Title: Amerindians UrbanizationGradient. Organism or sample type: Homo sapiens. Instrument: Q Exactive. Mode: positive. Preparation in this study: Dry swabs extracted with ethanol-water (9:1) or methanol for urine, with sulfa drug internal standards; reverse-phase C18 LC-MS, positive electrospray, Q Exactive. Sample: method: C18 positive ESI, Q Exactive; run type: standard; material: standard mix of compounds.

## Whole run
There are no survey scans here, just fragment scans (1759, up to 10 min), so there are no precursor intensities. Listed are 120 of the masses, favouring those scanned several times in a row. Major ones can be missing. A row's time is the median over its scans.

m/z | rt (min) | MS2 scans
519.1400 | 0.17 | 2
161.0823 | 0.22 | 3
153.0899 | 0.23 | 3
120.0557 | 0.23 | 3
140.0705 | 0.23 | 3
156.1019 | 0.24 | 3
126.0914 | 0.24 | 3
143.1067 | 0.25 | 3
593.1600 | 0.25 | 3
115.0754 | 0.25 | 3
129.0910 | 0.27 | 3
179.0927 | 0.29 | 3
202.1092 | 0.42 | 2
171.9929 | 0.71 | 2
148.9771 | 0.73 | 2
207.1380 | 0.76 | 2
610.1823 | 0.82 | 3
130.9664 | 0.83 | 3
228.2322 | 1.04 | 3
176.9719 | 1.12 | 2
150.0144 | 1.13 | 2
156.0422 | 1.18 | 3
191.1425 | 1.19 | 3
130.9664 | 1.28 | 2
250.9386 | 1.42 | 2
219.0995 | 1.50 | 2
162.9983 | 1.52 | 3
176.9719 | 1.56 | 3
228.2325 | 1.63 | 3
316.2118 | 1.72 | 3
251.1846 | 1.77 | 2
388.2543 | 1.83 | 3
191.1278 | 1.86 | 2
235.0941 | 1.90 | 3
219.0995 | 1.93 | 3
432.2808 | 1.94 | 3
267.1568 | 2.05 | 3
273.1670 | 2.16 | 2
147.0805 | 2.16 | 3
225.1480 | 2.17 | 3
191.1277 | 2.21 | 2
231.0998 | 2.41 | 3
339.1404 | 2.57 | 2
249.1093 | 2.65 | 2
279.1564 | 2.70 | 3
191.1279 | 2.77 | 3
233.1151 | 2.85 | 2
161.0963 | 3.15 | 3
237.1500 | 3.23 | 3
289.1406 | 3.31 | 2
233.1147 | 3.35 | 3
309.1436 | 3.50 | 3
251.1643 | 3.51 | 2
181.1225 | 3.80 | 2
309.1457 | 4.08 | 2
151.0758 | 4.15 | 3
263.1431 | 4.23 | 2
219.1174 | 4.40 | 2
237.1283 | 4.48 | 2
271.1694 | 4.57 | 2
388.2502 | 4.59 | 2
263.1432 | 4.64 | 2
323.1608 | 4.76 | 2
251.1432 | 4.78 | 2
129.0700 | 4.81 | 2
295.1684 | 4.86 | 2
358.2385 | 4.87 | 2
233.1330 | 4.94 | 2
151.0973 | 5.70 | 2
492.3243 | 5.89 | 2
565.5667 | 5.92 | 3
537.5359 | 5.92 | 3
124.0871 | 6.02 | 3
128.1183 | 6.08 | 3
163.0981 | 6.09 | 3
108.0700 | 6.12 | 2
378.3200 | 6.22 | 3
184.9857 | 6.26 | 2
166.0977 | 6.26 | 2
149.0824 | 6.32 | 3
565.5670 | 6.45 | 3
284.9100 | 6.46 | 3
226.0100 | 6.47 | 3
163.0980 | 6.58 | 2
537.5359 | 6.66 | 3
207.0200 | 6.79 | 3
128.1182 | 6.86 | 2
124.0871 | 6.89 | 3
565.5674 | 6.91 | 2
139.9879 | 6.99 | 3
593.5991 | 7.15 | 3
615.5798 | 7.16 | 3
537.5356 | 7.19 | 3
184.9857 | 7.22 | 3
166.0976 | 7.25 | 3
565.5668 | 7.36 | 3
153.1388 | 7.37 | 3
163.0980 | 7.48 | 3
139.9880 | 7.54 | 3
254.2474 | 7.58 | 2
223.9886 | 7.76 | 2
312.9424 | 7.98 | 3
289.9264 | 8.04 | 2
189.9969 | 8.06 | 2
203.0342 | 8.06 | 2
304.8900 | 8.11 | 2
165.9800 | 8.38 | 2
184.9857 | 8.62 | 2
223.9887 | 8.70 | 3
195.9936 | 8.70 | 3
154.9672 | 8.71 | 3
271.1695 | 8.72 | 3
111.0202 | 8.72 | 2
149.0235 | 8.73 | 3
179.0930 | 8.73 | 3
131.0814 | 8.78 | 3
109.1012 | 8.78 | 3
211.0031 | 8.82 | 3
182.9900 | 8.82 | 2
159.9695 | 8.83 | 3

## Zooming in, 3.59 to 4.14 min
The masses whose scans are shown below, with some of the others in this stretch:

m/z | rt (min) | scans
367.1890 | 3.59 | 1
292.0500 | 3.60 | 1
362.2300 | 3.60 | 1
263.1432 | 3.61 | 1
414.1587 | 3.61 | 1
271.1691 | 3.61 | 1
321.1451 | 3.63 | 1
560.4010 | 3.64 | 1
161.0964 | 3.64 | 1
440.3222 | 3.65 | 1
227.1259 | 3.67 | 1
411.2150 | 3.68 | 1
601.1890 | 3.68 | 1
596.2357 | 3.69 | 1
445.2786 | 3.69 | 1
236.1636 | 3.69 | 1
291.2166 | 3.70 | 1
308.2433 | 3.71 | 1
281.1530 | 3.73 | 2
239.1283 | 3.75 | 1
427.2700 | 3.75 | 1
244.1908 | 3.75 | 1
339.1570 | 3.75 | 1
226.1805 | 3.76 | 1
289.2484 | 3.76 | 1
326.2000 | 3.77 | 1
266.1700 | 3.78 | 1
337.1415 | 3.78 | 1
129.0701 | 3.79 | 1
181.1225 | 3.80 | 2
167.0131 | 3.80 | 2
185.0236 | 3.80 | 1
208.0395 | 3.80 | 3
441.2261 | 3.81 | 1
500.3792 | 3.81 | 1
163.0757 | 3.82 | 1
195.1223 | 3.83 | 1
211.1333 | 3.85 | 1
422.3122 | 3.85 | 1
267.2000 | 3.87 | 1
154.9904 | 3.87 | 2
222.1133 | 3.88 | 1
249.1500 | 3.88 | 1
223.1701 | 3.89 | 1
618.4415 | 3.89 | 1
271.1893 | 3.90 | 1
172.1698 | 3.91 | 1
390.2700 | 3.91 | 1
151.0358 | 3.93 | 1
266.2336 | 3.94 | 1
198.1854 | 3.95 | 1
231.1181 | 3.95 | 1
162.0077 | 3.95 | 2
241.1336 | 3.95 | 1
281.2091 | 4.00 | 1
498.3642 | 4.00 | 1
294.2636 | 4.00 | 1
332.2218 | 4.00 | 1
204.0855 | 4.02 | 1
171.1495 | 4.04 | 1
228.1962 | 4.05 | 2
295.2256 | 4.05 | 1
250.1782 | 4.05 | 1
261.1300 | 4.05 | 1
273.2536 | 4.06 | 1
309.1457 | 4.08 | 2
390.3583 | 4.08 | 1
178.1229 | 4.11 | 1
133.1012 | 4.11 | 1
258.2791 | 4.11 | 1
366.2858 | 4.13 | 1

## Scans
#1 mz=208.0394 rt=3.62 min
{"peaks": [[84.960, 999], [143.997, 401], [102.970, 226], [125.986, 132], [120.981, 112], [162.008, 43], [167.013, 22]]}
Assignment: Probably not a sample metabolite as such: calcium adduct ion, CaC7H10N3O2+. Confidence 0.80.

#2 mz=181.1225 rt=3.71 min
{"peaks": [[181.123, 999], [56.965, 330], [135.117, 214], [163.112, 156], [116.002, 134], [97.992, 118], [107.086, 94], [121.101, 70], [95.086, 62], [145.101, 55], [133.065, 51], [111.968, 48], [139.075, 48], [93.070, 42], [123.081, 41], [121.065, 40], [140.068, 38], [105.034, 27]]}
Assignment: Composition C11H17O2+; not identified further. Confidence 1.00.
Fragment ions: 181.123: C11H17O2+ (precursor) | 163.112: C11H15O+ loss of H2O | 145.101: C11H13+ loss of 2 H2O | 139.075: C8H11O2+ loss of C3H6 | 135.117: C10H15+ loss of CH2O2 | 133.065: C9H9O+ | 123.081: C8H11O+ loss of C3H6O | 121.101: C9H13+ loss of C2H4O2 | 121.065: C8H9O+ loss of C3H8O | 107.086: C8H11+ loss of C3H6O2 | 95.086: C7H11+ loss of C4H6O2 | 93.070: C7H9+ loss of C4H8O2

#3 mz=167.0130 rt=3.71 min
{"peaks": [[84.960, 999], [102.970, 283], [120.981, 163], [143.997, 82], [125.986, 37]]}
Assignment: Likely inorganic or metal-containing ion. Confidence 0.80.

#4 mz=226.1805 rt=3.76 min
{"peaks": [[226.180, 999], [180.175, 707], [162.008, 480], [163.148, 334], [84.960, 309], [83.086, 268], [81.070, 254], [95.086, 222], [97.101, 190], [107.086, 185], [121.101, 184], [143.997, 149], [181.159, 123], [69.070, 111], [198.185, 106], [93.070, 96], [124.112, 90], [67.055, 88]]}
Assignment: Composition C13H24NO2+; not identified further. Confidence 1.00.
Fragment ions: 226.180: C13H24NO2+ (precursor) | 198.185: C12H24NO+ loss of CO | 181.159: C12H21O+ loss of CH3NO | 180.175: C12H22N+ loss of CH2O2 | 163.148: C12H19+ loss of CH5NO2 | 124.112: C8H14N+ | 121.101: C9H13+ | 107.086: C8H11+ | 97.101: C7H13+ | 95.086: C7H11+ | 93.070: C7H9+ | 83.086: C6H11+ | 81.070: C6H9+ | 69.070: C5H9+ | 67.055: C5H7+

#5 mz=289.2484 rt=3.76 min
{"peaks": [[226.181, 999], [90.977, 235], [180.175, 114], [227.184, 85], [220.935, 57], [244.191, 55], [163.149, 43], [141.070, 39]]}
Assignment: Ion formula probably C15H33N2O3+. Confidence 0.61.
Fragment ions: 244.191: C13H26NO3+ loss of C2H7N | 226.181: C13H24NO2+ | 180.175: C12H22N+ | 163.149: C12H19+

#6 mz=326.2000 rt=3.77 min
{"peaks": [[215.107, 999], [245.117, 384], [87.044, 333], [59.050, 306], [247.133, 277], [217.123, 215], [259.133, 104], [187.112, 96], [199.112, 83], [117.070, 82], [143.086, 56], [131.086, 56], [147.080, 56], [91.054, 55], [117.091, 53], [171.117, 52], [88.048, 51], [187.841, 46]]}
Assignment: By mass alone: 131.086 C10H11+, 117.070 C9H9+, 91.054 C7H7+, 87.044 C4H7O2+, 59.050 C3H7O+.

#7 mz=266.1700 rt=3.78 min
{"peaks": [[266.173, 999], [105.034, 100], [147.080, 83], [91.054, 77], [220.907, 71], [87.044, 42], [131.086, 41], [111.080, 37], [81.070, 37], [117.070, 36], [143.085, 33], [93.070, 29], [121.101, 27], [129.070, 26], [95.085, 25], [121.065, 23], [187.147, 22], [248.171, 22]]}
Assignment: By mass alone: 131.086 C10H11+, 121.101 C9H13+, 117.070 C9H9+, 95.085 C7H11+, 93.070 C7H9+, 91.054 C7H7+, 87.044 C4H7O2+, 81.070 C6H9+.

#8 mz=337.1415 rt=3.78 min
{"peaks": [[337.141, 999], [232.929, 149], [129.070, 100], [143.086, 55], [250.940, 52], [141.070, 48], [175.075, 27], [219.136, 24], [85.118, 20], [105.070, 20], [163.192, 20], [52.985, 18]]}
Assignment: Ion formula probably C19H22NaO4+.

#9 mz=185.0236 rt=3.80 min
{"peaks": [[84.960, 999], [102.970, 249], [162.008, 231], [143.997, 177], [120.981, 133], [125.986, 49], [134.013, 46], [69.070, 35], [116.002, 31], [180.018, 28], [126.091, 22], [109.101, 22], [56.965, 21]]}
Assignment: Probably not a sample metabolite as such: calcium adduct ion, CaC5H9N2O3+. Confidence 0.93.

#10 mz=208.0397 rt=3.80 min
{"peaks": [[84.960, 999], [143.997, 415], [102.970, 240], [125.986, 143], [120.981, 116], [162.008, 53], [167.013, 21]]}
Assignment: Probably not a sample metabolite as such: calcium adduct ion, CaC7H10N3O2+. Confidence 0.80.

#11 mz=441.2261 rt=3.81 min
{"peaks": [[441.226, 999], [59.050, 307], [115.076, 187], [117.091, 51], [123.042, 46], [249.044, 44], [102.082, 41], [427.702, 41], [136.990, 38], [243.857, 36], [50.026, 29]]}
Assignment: By mass alone: 115.076 C6H11O2+, 59.050 C3H7O+.

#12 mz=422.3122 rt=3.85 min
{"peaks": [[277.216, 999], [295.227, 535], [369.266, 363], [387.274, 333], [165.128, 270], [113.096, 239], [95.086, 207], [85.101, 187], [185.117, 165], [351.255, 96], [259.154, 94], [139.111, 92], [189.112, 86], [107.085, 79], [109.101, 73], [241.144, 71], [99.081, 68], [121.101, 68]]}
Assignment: C21H44NO7+; most likely C21H40O7 as [M+NH4]+. No structure assigned. Confidence 0.95. Likely class: Fatty Acyls.
Fragment ions: 387.274: C21H39O6+ loss of H2O + NH3 | 351.255: C21H35O4+ | 295.227: C18H31O3+ | 277.216: C18H29O2+ | 189.112: C9H17O4+ | 185.117: C10H17O3+ | 165.128: C11H17O+ | 139.111: C9H15O+ | 121.101: C9H13+ | 113.096: C7H13O+ | 109.101: C8H13+ | 107.085: C8H11+ | 99.081: C6H11O+ | 95.086: C7H11+ | 85.101: C6H13+

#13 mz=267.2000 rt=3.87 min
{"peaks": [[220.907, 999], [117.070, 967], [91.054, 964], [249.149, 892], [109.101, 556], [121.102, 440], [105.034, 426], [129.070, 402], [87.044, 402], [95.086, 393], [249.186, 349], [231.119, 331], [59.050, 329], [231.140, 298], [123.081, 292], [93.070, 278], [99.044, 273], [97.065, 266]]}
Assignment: By mass alone: 59.050 C3H7O+.

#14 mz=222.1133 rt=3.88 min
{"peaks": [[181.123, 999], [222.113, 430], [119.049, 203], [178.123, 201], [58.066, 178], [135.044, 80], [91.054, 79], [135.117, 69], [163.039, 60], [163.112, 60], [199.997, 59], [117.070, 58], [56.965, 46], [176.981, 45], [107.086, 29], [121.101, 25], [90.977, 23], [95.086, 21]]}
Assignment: Composition C12H16NO3+; not identified further.

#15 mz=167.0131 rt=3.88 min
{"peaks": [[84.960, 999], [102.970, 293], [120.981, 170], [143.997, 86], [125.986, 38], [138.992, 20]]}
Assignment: Likely inorganic or metal-containing ion. Confidence 0.80.

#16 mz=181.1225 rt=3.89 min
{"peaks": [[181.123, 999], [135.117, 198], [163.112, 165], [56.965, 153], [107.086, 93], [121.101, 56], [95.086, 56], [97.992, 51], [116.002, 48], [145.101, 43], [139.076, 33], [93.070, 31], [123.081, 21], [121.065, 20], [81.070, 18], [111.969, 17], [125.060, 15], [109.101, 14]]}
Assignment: Likely Dihydroactinidiolide, CC1(C)CCCC2(C)OC(=O)C=C12 (C11H16O2, [M+H]+). Confidence 0.81.
Fragment ions: 181.123: C11H17O2+ (precursor) | 163.112: C11H15O+ loss of H2O | 145.101: C11H13+ loss of 2 H2O | 139.076: C8H11O2+ loss of C3H6 | 135.117: C10H15+ loss of CH2O2 | 125.060: C7H9O2+ loss of C4H8 | 123.081: C8H11O+ loss of C3H6O | 121.101: C9H13+ loss of C2H4O2 | 121.065: C8H9O+ loss of C3H8O | 109.101: C8H13+ loss of C3H4O2 | 107.086: C8H11+ loss of C3H6O2 | 95.086: C7H11+ loss of C4H6O2 | 93.070: C7H9+ loss of C4H8O2 | 81.070: C6H9+
Structure candidates for C11H16O2 [M+H]+, most likely first: Dihydroactinidiolide, CC1(C)CCCC2(C)OC(=O)C=C12 (81%) | other (19%)

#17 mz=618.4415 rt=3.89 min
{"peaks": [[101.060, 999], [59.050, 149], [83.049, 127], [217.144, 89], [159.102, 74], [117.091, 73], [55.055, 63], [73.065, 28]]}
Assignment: By mass alone: 159.102 C8H15O3+, 117.091 C6H13O2+, 101.060 C5H9O2+, 83.049 C5H7O+, 59.050 C3H7O+, 55.055 C4H7+.

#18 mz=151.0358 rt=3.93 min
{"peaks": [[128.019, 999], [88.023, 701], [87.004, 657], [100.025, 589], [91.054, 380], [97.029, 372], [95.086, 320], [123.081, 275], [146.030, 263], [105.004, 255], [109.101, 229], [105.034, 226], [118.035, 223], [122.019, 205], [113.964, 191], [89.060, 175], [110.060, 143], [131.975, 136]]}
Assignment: Probably not a sample metabolite as such: magnesium adduct ion, MgC5H7N2O2+. Confidence 0.64.

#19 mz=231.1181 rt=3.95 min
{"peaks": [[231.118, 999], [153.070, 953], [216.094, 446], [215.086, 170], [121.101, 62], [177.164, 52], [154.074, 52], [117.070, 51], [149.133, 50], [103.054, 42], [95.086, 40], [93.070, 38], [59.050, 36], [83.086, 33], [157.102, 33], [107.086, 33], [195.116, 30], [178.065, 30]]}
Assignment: Ion formula probably C18H15+. This scan alone may not settle the call. Confidence 0.56.
Fragment ions: 231.118: C18H15+ (precursor) | 216.094: C17H12+• | 215.086: C17H11+ loss of CH4 | 153.070: C12H9+ loss of C6H6 | 117.070: C9H9+ | 103.054: C8H7+ | 93.070: C7H9+

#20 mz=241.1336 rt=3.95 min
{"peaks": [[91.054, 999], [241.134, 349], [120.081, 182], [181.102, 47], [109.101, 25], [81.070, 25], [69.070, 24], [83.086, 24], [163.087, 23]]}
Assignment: Tentatively 1,3-Dibenzylurea, O=C(NCc1ccccc1)NCc1ccccc1 (C15H16N2O, [M+H]+). Confidence 0.50. Likely class: Benzene and substituted derivatives.
Fragment ions: 241.134: C15H17N2O+ (precursor) | 181.102: C14H13+ loss of CH4N2O | 120.081: C8H10N+ | 91.054: C7H7+
Structure candidates for C15H16N2O [M+H]+, most likely first: 1,3-Dibenzylurea, O=C(NCc1ccccc1)NCc1ccccc1 (50%) | other (50%)

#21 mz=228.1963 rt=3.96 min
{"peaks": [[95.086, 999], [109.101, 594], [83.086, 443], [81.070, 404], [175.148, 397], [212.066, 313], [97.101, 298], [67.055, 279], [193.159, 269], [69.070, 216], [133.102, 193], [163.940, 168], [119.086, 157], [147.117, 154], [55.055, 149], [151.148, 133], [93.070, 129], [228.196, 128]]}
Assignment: Composition C13H26NO2+; not identified further. Confidence 1.00. Likely class: Fatty Acyls.
Fragment ions: 228.196: C13H26NO2+ (precursor) | 193.159: C13H21O+ loss of H2O + NH3 | 175.148: C13H19+ loss of 2 H2O + NH3 | 151.148: C11H19+ loss of C2H7NO2 | 147.117: C11H15+ | 133.102: C10H13+ | 119.086: C9H11+ | 109.101: C8H13+ | 97.101: C7H13+ | 95.086: C7H11+ | 93.070: C7H9+ | 83.086: C6H11+ | 81.070: C6H9+ | 69.070: C5H9+ | 67.055: C5H7+ | 55.055: C4H7+

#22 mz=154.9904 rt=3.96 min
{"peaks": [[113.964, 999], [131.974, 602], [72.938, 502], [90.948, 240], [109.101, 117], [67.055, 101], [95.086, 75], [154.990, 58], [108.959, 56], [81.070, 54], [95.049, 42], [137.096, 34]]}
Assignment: Likely inorganic or metal-containing ion. Confidence 0.80.

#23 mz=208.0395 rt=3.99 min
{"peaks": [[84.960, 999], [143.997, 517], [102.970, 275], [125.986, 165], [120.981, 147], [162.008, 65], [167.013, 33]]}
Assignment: Probably not a sample metabolite as such: calcium adduct ion, CaC7H10N3O2+. Confidence 0.80.

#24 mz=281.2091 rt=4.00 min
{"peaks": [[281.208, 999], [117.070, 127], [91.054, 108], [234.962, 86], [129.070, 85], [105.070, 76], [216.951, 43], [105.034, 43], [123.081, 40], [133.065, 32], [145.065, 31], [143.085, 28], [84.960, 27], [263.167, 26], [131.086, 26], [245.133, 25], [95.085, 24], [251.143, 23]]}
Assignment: By mass alone: 95.085 C7H11+.

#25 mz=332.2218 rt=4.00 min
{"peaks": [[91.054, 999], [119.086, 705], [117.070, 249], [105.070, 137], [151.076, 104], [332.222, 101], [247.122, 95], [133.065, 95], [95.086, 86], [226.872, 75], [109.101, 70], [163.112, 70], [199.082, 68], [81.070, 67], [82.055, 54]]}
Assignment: Ion formula probably C20H30NO3+. Confidence 0.88.
Fragment ions: 332.222: C20H30NO3+ (precursor) | 163.112: C11H15O+ | 151.076: C9H11O2+ | 133.065: C9H9O+ | 119.086: C9H11+ | 117.070: C9H9+ | 109.101: C8H13+ | 105.070: C8H9+ | 95.086: C7H11+ | 91.054: C7H7+ | 81.070: C6H9+

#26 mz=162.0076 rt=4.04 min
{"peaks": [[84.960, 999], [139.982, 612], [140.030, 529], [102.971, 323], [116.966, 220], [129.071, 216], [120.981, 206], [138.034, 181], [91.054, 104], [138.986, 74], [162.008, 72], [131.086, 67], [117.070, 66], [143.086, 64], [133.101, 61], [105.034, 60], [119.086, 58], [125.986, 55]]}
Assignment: Likely inorganic or metal-containing ion. Confidence 0.80.

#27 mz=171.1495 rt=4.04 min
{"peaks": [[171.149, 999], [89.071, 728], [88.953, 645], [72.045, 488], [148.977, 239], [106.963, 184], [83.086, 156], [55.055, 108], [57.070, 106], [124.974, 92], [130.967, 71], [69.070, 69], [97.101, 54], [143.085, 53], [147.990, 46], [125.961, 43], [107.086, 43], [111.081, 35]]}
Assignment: Composition C9H19N2O+; not identified further. Confidence 0.96.
Fragment ions: 171.149: C9H19N2O+ (precursor) | 111.081: C7H11O+ loss of C2H8N2 | 107.086: C8H11+ | 97.101: C7H13+ loss of C2H6N2O | 89.071: C3H9N2O+ loss of C6H10 | 83.086: C6H11+ loss of C3H8N2O | 72.045: C3H6NO+ loss of C6H13N | 69.070: C5H9+ | 57.070: C4H9+ | 55.055: C4H7+
Structure candidates for C9H18N2O [M+H]+, most likely first: 3-Cyclohexyl-1,1-dimethylurea, CN(C)C(=O)NC1CCCCC1 (37%) | other (63%)

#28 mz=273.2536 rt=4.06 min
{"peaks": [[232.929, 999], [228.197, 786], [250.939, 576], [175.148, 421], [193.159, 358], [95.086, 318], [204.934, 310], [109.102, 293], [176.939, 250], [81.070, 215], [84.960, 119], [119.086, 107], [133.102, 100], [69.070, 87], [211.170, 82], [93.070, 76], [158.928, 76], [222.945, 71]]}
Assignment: Mass differences fit C2H7N to 228.197. By mass alone: 95.086 C7H11+, 69.070 C5H9+.

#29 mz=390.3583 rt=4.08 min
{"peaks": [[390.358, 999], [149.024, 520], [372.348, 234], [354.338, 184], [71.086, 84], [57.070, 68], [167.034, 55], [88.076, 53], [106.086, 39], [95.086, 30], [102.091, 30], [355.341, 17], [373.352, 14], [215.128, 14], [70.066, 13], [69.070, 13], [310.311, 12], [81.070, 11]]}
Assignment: Mass differences fit H2O to 372.348, 2 H2O to 354.338. By mass alone: 106.086 C4H12NO2+, 102.091 C5H12NO+, 95.086 C7H11+, 88.076 C4H10NO+, 71.086 C5H11+, 57.070 C4H9+.

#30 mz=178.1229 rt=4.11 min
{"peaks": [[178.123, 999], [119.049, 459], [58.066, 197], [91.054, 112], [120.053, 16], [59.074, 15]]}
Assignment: Composition C11H16NO+; not identified further. Confidence 1.00.
Fragment ions: 178.123: C11H16NO+ (precursor) | 119.049: C8H7O+ loss of C3H9N | 91.054: C7H7+ loss of C4H9NO | 58.066: C3H8N+

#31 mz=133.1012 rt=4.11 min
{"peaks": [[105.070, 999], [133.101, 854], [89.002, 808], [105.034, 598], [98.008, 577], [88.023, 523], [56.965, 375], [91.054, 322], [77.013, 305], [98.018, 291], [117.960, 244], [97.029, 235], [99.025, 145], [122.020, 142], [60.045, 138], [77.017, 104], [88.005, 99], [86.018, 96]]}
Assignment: Composition C10H13+; not identified further. Another ion of the same compound would help confirm this. Some main peaks are unassigned, so the spectrum may be mixed.

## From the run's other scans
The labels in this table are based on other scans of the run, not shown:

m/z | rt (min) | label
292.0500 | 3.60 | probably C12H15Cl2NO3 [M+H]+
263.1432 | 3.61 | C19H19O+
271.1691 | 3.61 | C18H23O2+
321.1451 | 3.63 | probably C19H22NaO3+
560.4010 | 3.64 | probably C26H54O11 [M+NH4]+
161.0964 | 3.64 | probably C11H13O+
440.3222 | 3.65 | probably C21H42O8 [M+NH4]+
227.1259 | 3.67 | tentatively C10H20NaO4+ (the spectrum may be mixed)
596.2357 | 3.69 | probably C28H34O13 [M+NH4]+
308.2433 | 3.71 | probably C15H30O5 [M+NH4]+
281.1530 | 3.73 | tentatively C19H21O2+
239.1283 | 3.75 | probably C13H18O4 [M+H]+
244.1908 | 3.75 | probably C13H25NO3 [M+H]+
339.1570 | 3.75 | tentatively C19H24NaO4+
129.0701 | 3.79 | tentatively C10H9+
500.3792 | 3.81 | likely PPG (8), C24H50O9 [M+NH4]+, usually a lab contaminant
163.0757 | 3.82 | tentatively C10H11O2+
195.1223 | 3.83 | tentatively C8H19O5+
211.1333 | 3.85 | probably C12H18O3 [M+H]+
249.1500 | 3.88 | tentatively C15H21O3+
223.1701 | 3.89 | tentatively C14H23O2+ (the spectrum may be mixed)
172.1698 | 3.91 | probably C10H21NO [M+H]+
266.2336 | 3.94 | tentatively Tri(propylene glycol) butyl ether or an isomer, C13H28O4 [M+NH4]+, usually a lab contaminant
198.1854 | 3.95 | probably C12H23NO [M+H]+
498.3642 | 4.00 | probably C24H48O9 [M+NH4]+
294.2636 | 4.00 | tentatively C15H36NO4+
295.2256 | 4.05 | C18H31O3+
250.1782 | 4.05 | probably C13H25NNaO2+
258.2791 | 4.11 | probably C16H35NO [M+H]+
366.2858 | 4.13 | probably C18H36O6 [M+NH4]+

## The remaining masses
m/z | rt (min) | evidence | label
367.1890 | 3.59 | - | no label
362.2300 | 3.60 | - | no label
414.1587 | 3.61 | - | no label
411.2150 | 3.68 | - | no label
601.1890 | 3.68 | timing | probably [M+Na]+ of the molecule that gives 596.2357 (C28H34O13)
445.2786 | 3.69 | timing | probably [M+Na]+ of the molecule that gives 440.3222 (C21H42O8)
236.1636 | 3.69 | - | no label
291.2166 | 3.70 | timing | probably [M+H]+ of the molecule that gives 308.2433 (C15H30O5)
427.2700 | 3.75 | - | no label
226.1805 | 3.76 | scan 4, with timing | probably [M+H-H2O]+ of the molecule that gives 244.1908 (C13H25NO3)
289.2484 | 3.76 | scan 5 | tentatively C15H33N2O3+
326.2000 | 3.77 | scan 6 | no label
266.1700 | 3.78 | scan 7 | no label
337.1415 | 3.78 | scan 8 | tentatively C19H22NaO4+
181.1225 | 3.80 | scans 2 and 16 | likely Dihydroactinidiolide, C11H16O2 [M+H]+
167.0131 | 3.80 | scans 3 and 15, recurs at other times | probably an inorganic or metal-containing ion (perhaps background, or a peak's tail)
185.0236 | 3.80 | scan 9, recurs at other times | probably a calcium adduct ion (perhaps background, or a peak's tail)
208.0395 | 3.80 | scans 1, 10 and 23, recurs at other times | probably a calcium adduct ion (perhaps background, or a peak's tail)
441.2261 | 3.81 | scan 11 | no label
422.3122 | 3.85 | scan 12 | probably C21H40O7 [M+NH4]+
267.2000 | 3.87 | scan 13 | no label
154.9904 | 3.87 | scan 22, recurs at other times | probably an inorganic or metal-containing ion (perhaps background, or a peak's tail)
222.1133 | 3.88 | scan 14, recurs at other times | probably C12H16NO3+ (perhaps background, or a peak's tail)
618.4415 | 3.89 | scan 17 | no label
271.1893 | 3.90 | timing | probably [M+Na]+ of the molecule that gives 266.2336 (tentatively Tri(propylene glycol) butyl ether or an isomer), usually a lab contaminant
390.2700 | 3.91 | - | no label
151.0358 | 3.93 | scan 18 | probably a magnesium adduct ion
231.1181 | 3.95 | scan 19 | tentatively C18H15+
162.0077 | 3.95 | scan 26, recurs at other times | probably an inorganic or metal-containing ion (perhaps background, or a peak's tail)
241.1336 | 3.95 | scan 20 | tentatively 1,3-Dibenzylurea, C15H16N2O [M+H]+
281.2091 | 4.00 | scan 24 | no label
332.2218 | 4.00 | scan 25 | tentatively C20H30NO3+
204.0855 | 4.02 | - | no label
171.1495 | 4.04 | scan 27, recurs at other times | C9H19N2O+ (perhaps background, or a peak's tail)
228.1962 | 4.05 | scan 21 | C13H26NO2+
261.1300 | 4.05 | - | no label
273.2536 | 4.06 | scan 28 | no label
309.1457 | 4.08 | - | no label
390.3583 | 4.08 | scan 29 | no label
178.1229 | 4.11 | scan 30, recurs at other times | C11H16NO+ (perhaps background, or a peak's tail)
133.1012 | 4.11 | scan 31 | probably C10H13+ (the spectrum may be mixed)

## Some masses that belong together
- At 3.65 min, 2 masses probably come from one molecule, C21H42O8: 440.3222 [M+NH4]+ and 445.2786 [M+Na]+.
- At 3.69 min, 2 masses probably come from one molecule, C28H34O13: 596.2357 [M+NH4]+ and 601.1890 [M+Na]+.
- At 3.71 min, 2 masses probably come from one molecule, C15H30O5: 308.2433 [M+NH4]+ and 291.2166 [M+H]+.
- At 3.75 min, 2 masses probably come from one molecule, C13H25NO3: 244.1908 [M+H]+ and 226.1805 [M+H-H2O]+.
- At 3.94 min, 2 masses probably come from one molecule, tentatively Tri(propylene glycol) butyl ether or an isomer (C13H28O4), usually a lab contaminant: 266.2336 [M+NH4]+ and 271.1893 [M+Na]+.